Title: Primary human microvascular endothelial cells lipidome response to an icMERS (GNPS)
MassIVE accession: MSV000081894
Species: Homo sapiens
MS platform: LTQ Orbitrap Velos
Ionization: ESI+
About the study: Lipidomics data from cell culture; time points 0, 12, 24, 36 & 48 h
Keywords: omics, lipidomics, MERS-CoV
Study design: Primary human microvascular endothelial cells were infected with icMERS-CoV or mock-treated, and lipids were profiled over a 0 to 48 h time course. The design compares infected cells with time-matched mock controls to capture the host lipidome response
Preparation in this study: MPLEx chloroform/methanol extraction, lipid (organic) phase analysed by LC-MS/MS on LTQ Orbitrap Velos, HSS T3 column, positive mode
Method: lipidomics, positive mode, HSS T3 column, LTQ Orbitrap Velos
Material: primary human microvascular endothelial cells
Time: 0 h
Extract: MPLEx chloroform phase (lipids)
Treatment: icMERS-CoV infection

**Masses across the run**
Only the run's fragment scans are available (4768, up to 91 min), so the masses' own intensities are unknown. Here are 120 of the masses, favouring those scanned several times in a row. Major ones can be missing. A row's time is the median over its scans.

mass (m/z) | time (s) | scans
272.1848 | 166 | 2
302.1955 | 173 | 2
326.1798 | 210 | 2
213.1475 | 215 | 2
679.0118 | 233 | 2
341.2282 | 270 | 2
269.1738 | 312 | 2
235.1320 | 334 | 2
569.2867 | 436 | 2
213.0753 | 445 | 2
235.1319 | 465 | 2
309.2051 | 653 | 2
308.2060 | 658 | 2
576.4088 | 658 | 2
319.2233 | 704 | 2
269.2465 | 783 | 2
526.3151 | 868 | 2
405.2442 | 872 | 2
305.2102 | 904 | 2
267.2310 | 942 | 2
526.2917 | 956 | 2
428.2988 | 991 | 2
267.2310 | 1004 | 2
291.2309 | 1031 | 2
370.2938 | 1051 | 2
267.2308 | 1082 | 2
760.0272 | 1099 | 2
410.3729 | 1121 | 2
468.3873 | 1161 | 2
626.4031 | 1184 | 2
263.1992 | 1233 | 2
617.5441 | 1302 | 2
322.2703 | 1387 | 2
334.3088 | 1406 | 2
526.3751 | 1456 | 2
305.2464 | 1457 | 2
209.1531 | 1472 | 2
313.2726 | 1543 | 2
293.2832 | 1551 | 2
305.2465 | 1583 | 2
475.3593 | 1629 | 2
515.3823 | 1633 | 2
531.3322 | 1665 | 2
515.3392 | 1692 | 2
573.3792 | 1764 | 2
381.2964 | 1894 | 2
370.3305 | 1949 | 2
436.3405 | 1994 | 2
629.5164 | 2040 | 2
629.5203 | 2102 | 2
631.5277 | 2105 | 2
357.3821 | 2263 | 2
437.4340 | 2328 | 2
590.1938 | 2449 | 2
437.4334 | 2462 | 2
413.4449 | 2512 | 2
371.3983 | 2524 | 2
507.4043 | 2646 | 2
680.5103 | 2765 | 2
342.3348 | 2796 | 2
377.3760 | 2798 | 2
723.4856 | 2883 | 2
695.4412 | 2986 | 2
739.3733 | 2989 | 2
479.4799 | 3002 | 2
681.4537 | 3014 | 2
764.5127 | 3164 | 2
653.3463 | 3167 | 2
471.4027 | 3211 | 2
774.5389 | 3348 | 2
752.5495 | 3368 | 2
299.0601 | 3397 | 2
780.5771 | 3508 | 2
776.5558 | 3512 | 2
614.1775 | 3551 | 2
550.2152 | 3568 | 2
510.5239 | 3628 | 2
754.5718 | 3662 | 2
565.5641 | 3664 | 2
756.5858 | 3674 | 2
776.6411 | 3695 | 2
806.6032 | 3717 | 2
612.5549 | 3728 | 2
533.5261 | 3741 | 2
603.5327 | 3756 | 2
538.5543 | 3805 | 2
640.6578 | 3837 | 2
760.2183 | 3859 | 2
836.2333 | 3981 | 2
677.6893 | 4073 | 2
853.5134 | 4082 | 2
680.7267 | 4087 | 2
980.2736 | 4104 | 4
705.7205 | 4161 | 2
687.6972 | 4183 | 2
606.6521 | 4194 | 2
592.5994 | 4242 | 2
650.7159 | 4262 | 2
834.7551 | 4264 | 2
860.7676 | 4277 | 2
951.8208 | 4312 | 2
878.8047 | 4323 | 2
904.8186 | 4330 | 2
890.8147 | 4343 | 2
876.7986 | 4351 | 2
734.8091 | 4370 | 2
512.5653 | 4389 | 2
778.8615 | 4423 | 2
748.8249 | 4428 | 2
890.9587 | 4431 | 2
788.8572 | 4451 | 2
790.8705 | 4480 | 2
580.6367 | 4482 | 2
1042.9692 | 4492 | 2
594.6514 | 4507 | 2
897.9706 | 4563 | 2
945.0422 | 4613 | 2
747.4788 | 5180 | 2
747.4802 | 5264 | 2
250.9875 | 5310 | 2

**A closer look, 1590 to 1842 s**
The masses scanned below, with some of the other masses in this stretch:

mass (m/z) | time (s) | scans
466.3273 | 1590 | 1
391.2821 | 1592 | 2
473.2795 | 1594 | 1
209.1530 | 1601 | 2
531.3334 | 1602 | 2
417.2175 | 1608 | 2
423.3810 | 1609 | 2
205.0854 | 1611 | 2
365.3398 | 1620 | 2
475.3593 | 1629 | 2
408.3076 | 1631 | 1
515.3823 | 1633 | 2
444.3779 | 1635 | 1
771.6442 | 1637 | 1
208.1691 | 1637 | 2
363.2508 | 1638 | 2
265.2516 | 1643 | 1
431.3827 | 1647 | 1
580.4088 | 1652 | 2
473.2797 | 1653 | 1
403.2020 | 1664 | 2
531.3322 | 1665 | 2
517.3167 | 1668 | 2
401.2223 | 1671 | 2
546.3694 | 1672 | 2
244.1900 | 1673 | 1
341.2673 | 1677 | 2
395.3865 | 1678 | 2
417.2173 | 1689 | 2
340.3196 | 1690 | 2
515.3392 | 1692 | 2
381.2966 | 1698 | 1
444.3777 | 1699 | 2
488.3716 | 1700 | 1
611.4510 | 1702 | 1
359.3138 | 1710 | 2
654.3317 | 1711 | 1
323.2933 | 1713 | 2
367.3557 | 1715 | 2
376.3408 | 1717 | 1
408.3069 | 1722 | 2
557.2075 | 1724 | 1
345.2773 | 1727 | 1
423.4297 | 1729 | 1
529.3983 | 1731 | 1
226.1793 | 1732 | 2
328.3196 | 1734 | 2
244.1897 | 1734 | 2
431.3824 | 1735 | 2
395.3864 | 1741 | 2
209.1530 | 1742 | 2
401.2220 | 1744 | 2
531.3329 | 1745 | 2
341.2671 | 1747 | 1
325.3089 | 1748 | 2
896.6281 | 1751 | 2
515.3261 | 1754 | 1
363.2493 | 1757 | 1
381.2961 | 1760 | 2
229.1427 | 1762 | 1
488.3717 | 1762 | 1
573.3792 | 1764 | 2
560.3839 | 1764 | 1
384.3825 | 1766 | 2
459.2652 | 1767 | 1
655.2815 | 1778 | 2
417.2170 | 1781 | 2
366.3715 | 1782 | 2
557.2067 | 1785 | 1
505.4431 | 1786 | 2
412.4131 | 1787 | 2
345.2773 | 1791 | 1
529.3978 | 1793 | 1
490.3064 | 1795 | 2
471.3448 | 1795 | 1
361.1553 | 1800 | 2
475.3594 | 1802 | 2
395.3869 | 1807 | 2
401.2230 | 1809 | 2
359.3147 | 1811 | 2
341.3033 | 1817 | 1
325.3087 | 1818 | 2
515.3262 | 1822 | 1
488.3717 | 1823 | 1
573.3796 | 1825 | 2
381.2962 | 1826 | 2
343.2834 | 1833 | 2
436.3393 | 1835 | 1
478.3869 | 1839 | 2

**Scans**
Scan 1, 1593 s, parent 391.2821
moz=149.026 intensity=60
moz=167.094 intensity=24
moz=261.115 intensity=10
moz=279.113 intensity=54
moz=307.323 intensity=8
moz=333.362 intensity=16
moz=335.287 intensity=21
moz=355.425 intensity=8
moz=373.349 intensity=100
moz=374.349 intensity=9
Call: Tentative composition C24H39O4+. This scan alone may not settle the call. Some main peaks are unassigned, so the spectrum may be mixed.

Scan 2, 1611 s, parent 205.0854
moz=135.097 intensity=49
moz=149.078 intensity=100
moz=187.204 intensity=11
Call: Tentative composition C12H13O3+. This scan alone may not settle the call. Some main peaks are unassigned, so the spectrum may be mixed.

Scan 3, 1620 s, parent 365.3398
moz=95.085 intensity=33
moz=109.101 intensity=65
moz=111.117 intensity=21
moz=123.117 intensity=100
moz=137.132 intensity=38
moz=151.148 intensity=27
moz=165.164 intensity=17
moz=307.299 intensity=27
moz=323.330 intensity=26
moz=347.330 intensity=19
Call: Likely formula C24H44O2 ([M+H]+, ion C24H45O2+). Confidence 0.81.
Peak formulas, by exact mass: 95.085 = C7H11+; 109.101 = C8H13+; 111.117 = C8H15+; 123.117 = C9H15+; 137.132 = C10H17+; 151.148 = C11H19+; 165.164 = C12H21+; 307.299 = C21H39O+ (C3H6O lost); 323.330 = C22H43O+ (C2H2O lost); 347.330 = C24H43O+ (H2O lost)

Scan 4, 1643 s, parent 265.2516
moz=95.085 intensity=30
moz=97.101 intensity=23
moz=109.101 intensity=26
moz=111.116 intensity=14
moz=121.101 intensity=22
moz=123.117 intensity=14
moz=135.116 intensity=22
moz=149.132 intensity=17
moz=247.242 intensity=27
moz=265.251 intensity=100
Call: Composition C18H33O+; not identified further. Confidence 1.00.
Peak formulas, by exact mass: 95.085 = C7H11+; 97.101 = C7H13+; 109.101 = C8H13+; 111.116 = C8H15+; 121.101 = C9H13+; 123.117 = C9H15+; 135.116 = C10H15+; 149.132 = C11H17+; 247.242 = C18H31+ (H2O lost); 265.251 = C18H33O+ (precursor)

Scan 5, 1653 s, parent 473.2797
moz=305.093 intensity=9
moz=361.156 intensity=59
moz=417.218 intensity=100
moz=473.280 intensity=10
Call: Likely formula C28H41O4P ([M+H]+, ion C28H42O4P+). Confidence 0.92.
Candidates for C28H41O4P [M+H]+, with the chance of each: CC(C)(C)c1cc2c(c(C(C)(C)C)c1)OP(=O)(O)Oc1c-2cc(C(C)(C)C)cc1C(C)(C)C, p=0.49; CCCc1cc2c(c(C(C)(C)C)c1)OP(=O)(O)Oc1c(cc(CCC)cc1C(C)(C)C)CC2, p=0.03; not listed, p=0.48
Peak formulas, by exact mass: 305.093 = C16H18O4P+; 361.156 = C20H26O4P+; 417.218 = C24H34O4P+ (C4H8 lost); 473.280 = C28H42O4P+ (precursor)

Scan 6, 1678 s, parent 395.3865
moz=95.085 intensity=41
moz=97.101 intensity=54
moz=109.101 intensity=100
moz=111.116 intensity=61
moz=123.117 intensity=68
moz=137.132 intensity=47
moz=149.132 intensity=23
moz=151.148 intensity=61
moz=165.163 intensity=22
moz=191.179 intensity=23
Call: Likely formula C26H50O2 ([M+H]+, ion C26H51O2+). Confidence 0.80.
Peak formulas, by exact mass: 95.085 = C7H11+; 97.101 = C7H13+; 109.101 = C8H13+; 111.116 = C8H15+; 123.117 = C9H15+; 137.132 = C10H17+; 149.132 = C11H17+; 151.148 = C11H19+; 165.163 = C12H21+; 191.179 = C14H23+

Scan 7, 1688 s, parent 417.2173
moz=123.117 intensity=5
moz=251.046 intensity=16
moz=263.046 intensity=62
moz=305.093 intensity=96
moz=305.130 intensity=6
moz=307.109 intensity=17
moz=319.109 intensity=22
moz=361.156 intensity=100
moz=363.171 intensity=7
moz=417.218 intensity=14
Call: Neutral losses: C4H8 to 361.156. Tentative formulas, best first: C24H34O4P+, score 0.84. If C24H34O4P+: peaks explained: 363.171 C20H28O4P+, 361.156 C20H26O4P+, 319.109 C17H20O4P+, 307.109 C16H20O4P+, 305.130 C17H22O3P+, 305.093 C16H18O4P+, 263.046 C13H12O4P+, 251.046 C12H12O4P+, 123.117 C9H15+.

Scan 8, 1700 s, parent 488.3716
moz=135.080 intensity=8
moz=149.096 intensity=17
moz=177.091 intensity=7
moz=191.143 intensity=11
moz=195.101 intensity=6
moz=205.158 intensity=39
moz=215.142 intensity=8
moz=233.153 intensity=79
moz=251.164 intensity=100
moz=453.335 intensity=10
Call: Composition C30H50NO4+; not identified further. Confidence 0.99.
Peak formulas, by exact mass: 135.080 = C9H11O+; 149.096 = C10H13O+; 177.091 = C11H13O2+; 191.143 = C13H19O+; 195.101 = C11H15O3+; 205.158 = C14H21O+; 215.142 = C15H19O+; 233.153 = C15H21O2+; 251.164 = C15H23O3+; 453.335 = C30H45O3+ (H2O + NH3 lost)

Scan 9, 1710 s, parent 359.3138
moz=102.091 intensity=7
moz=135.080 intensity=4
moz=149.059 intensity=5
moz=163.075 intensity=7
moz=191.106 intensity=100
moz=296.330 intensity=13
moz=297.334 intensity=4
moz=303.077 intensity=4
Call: Composition C21H43O4+; not identified further. This scan alone may not settle the call.

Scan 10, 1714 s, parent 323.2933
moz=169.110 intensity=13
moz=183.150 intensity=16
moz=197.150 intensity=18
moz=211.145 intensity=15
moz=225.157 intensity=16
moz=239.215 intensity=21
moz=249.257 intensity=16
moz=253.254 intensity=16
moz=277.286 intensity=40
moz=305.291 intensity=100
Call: Composition C21H39O2+; not identified further. This scan alone may not settle the call. Some main peaks are unassigned, so the spectrum may be mixed.

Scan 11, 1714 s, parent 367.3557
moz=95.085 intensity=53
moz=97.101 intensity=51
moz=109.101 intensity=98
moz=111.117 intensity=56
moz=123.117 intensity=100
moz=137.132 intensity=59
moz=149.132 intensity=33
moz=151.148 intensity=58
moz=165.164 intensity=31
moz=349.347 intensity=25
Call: Composition C24H47O2+; not identified further. Confidence 1.00.
Peak formulas, by exact mass: 95.085 = C7H11+; 97.101 = C7H13+; 109.101 = C8H13+; 111.117 = C8H15+; 123.117 = C9H15+; 137.132 = C10H17+; 149.132 = C11H17+; 151.148 = C11H19+; 165.164 = C12H21+; 349.347 = C24H45O+ (H2O lost)

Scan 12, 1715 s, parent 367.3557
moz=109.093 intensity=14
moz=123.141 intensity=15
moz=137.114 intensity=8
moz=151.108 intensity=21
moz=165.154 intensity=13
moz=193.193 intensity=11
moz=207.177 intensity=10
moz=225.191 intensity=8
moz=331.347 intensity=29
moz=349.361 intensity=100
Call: Tentative composition C24H47O2+. Some main peaks are unassigned, so the spectrum may be mixed.

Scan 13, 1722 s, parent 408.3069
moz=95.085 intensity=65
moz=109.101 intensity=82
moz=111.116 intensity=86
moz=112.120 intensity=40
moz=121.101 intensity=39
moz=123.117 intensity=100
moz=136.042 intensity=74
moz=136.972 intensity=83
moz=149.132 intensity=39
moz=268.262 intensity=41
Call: By mass alone: 149.132 C11H17+, 123.117 C9H15+, 121.101 C9H13+, 111.116 C8H15+, 109.101 C8H13+, 95.085 C7H11+.

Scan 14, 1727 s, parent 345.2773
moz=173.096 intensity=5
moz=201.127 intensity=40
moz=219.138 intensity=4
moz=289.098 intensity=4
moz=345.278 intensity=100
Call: Composition C23H37O2+; not identified further. Confidence 0.97.
Peak formulas, by exact mass: 173.096 = C12H13O+; 201.127 = C14H17O+; 219.138 = C14H19O2+; 345.278 = C23H37O2+ (precursor)

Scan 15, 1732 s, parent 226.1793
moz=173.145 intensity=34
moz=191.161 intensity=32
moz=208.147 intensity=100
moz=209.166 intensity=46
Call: Composition C13H24NO2+; not identified further. This scan alone may not settle the call. Some main peaks are unassigned, so the spectrum may be mixed.

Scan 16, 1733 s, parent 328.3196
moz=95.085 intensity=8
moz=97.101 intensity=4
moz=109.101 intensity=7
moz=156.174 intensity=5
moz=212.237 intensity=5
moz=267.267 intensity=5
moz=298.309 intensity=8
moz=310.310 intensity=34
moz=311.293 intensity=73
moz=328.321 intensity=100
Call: Tentatively NAE 18:0, CCCCCCCCCCCCCCCCCC(=O)NCCO or a related isomer (C20H41NO2, [M+H]+). Confidence 0.70.
Peak formulas, by exact mass: 95.085 = C7H11+; 97.101 = C7H13+; 109.101 = C8H13+; 156.174 = C10H22N+; 212.237 = C14H30N+; 267.267 = C18H35O+ (C2H7NO lost); 298.309 = C19H40NO+ (CH2O lost); 310.310 = C20H40NO+ (H2O lost); 311.293 = C20H39O2+ (NH3 lost); 328.321 = C20H42NO2+ (precursor)

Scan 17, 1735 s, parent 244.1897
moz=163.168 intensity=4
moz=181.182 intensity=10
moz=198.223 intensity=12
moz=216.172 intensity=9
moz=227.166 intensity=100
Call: Tentative composition C13H26NO3+.

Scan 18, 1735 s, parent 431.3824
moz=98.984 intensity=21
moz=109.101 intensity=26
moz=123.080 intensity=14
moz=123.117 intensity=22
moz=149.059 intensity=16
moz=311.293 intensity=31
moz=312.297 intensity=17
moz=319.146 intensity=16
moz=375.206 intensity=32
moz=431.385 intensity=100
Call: By mass alone: 123.117 C9H15+, 123.080 C8H11O+, 109.101 C8H13+.

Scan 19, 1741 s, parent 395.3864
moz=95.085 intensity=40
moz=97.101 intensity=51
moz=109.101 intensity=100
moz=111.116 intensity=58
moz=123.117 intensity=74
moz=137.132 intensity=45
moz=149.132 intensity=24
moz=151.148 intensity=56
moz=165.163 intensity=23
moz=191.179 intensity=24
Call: Likely formula C26H50O2 ([M+H]+, ion C26H51O2+). Confidence 0.80.
Peak formulas, by exact mass: 95.085 = C7H11+; 97.101 = C7H13+; 109.101 = C8H13+; 111.116 = C8H15+; 123.117 = C9H15+; 137.132 = C10H17+; 149.132 = C11H17+; 151.148 = C11H19+; 165.163 = C12H21+; 191.179 = C14H23+

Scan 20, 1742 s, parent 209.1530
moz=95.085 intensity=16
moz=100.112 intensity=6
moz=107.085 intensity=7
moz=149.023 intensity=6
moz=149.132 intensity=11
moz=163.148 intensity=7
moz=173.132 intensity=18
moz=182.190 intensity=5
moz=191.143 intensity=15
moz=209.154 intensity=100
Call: Likely formula C13H20O2 ([M+H]+, ion C13H21O2+). Confidence 0.75.
Peak formulas, by exact mass: 95.085 = C7H11+; 107.085 = C8H11+; 149.132 = C11H17+ (C2H4O2 lost); 163.148 = C12H19+ (CH2O2 lost); 173.132 = C13H17+ (2 H2O lost); 191.143 = C13H19O+ (H2O lost); 209.154 = C13H21O2+ (precursor)

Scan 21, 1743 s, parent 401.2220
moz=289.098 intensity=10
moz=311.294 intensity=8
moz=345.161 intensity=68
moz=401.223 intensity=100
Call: Neutral losses: C4H8 to 345.161. Tentative formulas, best first: C24H34O3P+, score 0.16.

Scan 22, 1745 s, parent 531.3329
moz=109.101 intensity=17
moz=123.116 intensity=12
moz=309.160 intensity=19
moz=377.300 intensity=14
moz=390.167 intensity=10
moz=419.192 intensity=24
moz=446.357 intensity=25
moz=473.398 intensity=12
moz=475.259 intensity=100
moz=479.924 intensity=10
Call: By mass alone: 123.116 C9H15+, 109.101 C8H13+.

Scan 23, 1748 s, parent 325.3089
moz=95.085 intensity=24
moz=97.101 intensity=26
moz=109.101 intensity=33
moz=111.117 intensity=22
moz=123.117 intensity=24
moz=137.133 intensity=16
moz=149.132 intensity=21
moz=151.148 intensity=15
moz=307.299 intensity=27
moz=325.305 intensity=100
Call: Likely formula C21H40O2 ([M+H]+, ion C21H41O2+). Confidence 0.91.
Peak formulas, by exact mass: 95.085 = C7H11+; 97.101 = C7H13+; 109.101 = C8H13+; 111.117 = C8H15+; 123.117 = C9H15+; 137.133 = C10H17+; 149.132 = C11H17+; 151.148 = C11H19+; 307.299 = C21H39O+ (H2O lost)

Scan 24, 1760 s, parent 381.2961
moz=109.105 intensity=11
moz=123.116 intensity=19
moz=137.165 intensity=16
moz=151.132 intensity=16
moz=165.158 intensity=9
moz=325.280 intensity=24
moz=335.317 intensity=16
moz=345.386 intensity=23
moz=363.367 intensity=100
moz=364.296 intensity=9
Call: Tentative composition C21H42NaO4+. This scan alone may not settle the call.

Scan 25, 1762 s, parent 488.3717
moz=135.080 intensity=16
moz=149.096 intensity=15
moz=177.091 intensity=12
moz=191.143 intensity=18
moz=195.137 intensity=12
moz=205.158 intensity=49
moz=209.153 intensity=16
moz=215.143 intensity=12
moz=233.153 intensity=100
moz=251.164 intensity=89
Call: Composition C30H50NO4+; not identified further. Confidence 0.99.
Peak formulas, by exact mass: 135.080 = C9H11O+; 149.096 = C10H13O+; 177.091 = C11H13O2+; 191.143 = C13H19O+; 195.137 = C12H19O2+; 205.158 = C14H21O+; 209.153 = C13H21O2+; 215.143 = C15H19O+; 233.153 = C15H21O2+; 251.164 = C15H23O3+

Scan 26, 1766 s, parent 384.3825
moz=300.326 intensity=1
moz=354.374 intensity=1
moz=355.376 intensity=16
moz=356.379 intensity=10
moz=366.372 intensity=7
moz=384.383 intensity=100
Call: Tentative composition C24H50NO2+.

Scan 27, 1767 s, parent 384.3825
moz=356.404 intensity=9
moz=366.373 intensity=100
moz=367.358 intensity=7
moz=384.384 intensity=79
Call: Composition C24H50NO2+; not identified further. Confidence 0.99.
Candidates for C24H49NO2 [M+H]+, with the chance of each: NAE 22:0, CCCCCCCCCCCCCCCCCCCCCC(=O)NCCO, p=0.20; 8-(hexadecylamino)octanoic acid, CCCCCCCCCCCCCCCCNCCCCCCCC(=O)O, p=0.04; not listed, p=0.76
Peak formulas, by exact mass: 366.373 = C24H48NO+ (H2O lost); 384.384 = C24H50NO2+ (precursor)

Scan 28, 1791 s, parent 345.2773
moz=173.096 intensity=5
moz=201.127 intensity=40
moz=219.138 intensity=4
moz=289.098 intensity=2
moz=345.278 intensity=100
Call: Composition C23H37O2+; not identified further. Confidence 0.97.
Peak formulas, by exact mass: 173.096 = C12H13O+; 201.127 = C14H17O+; 219.138 = C14H19O2+; 345.278 = C23H37O2+ (precursor)

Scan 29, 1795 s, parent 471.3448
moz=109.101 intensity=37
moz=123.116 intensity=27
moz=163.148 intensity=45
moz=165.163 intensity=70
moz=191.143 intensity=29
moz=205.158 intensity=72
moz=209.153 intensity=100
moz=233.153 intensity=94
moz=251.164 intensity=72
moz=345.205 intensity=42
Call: Composition C30H47O4+; not identified further. Confidence 0.98.
Peak formulas, by exact mass: 109.101 = C8H13+; 123.116 = C9H15+; 163.148 = C12H19+; 165.163 = C12H21+; 191.143 = C13H19O+; 205.158 = C14H21O+; 209.153 = C13H21O2+; 233.153 = C15H21O2+; 251.164 = C15H23O3+; 345.205 = C21H29O4+

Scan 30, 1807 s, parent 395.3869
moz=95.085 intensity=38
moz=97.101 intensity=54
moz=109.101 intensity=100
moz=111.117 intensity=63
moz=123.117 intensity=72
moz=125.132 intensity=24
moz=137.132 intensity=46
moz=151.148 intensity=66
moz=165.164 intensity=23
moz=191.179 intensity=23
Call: Likely formula C26H50O2 ([M+H]+, ion C26H51O2+). Confidence 0.81.
Peak formulas, by exact mass: 95.085 = C7H11+; 97.101 = C7H13+; 109.101 = C8H13+; 111.117 = C8H15+; 123.117 = C9H15+; 125.132 = C9H17+; 137.132 = C10H17+; 151.148 = C11H19+; 165.164 = C12H21+; 191.179 = C14H23+

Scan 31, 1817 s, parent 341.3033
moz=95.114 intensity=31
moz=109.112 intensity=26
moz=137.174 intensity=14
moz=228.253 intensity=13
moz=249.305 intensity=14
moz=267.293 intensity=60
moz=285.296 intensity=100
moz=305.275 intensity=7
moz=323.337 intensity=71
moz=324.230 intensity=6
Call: Tentative composition C21H41O3+. This scan alone may not settle the call.

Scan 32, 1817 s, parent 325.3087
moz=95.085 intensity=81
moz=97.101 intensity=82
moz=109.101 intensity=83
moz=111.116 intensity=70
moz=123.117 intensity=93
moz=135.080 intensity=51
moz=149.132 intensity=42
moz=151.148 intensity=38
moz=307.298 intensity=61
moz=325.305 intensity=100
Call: Likely formula C21H40O2 ([M+H]+, ion C21H41O2+). Confidence 0.89.
Peak formulas, by exact mass: 95.085 = C7H11+; 97.101 = C7H13+; 109.101 = C8H13+; 111.116 = C8H15+; 123.117 = C9H15+; 149.132 = C11H17+; 151.148 = C11H19+; 307.298 = C21H39O+ (H2O lost)

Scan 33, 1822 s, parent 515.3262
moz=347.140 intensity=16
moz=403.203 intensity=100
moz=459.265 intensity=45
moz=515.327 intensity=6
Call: Likely formula C31H47O4P ([M+H]+, ion C31H48O4P+). Confidence 0.85.
Peak formulas, by exact mass: 347.140 = C19H24O4P+; 403.203 = C23H32O4P+; 459.265 = C27H40O4P+ (C4H8 lost); 515.327 = C31H48O4P+ (precursor)

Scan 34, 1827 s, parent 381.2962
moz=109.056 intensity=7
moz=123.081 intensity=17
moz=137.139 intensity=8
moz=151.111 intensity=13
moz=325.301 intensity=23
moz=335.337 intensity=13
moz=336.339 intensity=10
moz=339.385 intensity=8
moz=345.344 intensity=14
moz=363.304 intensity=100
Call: Tentative composition C21H42NaO4+. This scan alone may not settle the call.

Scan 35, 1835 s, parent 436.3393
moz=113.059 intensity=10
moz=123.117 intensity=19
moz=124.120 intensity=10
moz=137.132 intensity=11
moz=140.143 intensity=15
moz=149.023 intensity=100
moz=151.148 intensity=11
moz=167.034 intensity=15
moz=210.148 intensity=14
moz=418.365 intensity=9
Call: Composition C26H46NO4+; not identified further. Confidence 0.96. Likely class: Benzene and substituted derivatives. This scan alone may not settle the call.
Candidates for C26H42O4 [M+NH4]+, with the chance of each: Dinonyl phthalate, CCCCCCCCCOC(=O)c1ccccc1C(=O)OCCCCCCCCC, p=0.10; 2-octadecoxycarbonylbenzoic acid, CCCCCCCCCCCCCCCCCCOC(=O)c1ccccc1C(=O)O, p=0.06; Octyl decyl phthalate, CCCCCCCCCCOC(=O)c1ccccc1C(=O)OCCCCCCCC, p=0.04; 2-(16-methylheptadecan-7-yloxycarbonyl)benzoic acid, CCCCCCC(CCCCCCCCC(C)C)OC(=O)c1ccccc1C(=O)O, p=0.03; 2-(2-methylheptadecan-4-yloxycarbonyl)benzoic acid, CCCCCCCCCCCCCC(CC(C)C)OC(=O)c1ccccc1C(=O)O, p=0.03; not listed, p=0.74
Peak formulas, by exact mass: 113.059 = C6H9O2+; 123.117 = C9H15+; 137.132 = C10H17+; 149.023 = C8H5O3+; 151.148 = C11H19+; 167.034 = C8H7O4+; 210.148 = C12H20NO2+

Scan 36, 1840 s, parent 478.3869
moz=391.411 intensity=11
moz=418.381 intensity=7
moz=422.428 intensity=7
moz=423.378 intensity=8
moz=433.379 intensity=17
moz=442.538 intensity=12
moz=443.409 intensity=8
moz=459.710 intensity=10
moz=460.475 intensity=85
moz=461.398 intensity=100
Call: Tentative composition C29H52NO4+. This scan alone may not settle the call. Some main peaks are unassigned, so the spectrum may be mixed.

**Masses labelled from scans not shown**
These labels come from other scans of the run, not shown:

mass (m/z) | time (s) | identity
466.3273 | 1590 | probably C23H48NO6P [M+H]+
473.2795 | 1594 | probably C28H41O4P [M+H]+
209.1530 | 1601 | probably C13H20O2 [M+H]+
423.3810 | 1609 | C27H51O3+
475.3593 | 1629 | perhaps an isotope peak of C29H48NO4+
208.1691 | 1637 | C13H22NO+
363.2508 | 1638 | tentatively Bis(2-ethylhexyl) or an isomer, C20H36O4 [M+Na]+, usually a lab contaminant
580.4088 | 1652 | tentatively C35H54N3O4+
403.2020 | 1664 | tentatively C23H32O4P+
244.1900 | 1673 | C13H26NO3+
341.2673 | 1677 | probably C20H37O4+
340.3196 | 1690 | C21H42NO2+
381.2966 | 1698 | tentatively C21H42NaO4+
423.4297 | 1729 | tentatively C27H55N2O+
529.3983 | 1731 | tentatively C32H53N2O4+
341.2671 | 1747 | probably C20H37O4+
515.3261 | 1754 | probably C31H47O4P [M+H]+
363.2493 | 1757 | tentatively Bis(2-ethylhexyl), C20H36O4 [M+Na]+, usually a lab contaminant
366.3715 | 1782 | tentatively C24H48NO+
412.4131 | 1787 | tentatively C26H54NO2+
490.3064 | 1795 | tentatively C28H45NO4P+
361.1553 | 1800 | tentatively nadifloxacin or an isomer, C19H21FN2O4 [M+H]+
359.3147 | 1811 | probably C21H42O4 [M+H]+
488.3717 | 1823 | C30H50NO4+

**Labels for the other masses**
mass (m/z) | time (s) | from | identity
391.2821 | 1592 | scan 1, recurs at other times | tentatively C24H39O4+ (the spectrum may be mixed) (perhaps background, or a peak's tail)
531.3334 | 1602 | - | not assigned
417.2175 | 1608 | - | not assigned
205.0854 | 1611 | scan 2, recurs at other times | tentatively C12H13O3+ (the spectrum may be mixed) (perhaps background, or a peak's tail)
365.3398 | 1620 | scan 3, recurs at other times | probably C24H44O2 [M+H]+ (perhaps background, or a peak's tail)
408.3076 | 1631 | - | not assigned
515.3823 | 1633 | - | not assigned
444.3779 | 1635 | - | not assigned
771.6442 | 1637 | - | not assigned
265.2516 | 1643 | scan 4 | C18H33O+
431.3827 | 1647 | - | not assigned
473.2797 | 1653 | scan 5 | probably C28H41O4P [M+H]+
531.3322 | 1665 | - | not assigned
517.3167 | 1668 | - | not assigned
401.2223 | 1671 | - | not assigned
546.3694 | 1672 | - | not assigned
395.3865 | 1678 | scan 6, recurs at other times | probably C26H50O2 [M+H]+ (perhaps background, or a peak's tail)
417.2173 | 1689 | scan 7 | not assigned
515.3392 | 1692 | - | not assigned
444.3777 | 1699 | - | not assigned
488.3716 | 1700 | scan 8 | C30H50NO4+
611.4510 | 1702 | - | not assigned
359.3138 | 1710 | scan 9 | probably C21H43O4+
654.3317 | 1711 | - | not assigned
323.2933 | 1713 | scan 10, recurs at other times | probably C21H39O2+ (the spectrum may be mixed) (perhaps background, or a peak's tail)
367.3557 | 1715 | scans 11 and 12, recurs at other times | C24H47O2+ (perhaps background, or a peak's tail)
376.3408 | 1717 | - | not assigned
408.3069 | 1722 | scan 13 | not assigned
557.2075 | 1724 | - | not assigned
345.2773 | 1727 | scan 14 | C23H37O2+
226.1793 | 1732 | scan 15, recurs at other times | probably C13H24NO2+ (the spectrum may be mixed) (perhaps background, or a peak's tail)
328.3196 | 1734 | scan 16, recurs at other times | tentatively NAE 18:0 or an isomer, C20H41NO2 [M+H]+ (perhaps background, or a peak's tail)
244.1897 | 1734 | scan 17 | tentatively C13H26NO3+
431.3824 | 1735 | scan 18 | not assigned
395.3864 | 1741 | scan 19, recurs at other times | probably C26H50O2 [M+H]+ (perhaps background, or a peak's tail)
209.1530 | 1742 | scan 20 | probably C13H20O2 [M+H]+
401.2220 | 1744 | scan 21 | not assigned
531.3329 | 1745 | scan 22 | not assigned
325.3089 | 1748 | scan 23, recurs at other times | probably C21H40O2 [M+H]+ (perhaps background, or a peak's tail)
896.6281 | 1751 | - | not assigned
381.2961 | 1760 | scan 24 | tentatively C21H42NaO4+
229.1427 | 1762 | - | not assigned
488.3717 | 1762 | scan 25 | C30H50NO4+
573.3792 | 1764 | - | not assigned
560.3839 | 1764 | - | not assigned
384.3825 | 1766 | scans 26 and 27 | tentatively C24H50NO2+
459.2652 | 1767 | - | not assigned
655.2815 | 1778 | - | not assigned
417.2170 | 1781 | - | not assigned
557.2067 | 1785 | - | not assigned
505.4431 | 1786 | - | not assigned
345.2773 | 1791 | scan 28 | C23H37O2+
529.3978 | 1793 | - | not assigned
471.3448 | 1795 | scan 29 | C30H47O4+
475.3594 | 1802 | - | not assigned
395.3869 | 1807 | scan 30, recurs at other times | probably C26H50O2 [M+H]+ (perhaps background, or a peak's tail)
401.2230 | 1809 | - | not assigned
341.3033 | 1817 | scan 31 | tentatively C21H41O3+
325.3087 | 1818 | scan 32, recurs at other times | probably C21H40O2 [M+H]+ (perhaps background, or a peak's tail)
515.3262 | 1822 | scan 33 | probably C31H47O4P [M+H]+
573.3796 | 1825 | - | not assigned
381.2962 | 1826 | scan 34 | tentatively C21H42NaO4+
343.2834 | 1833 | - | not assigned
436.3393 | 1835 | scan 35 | probably C26H46NO4+
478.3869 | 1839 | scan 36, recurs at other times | tentatively C29H52NO4+ (the spectrum may be mixed) (perhaps background, or a peak's tail)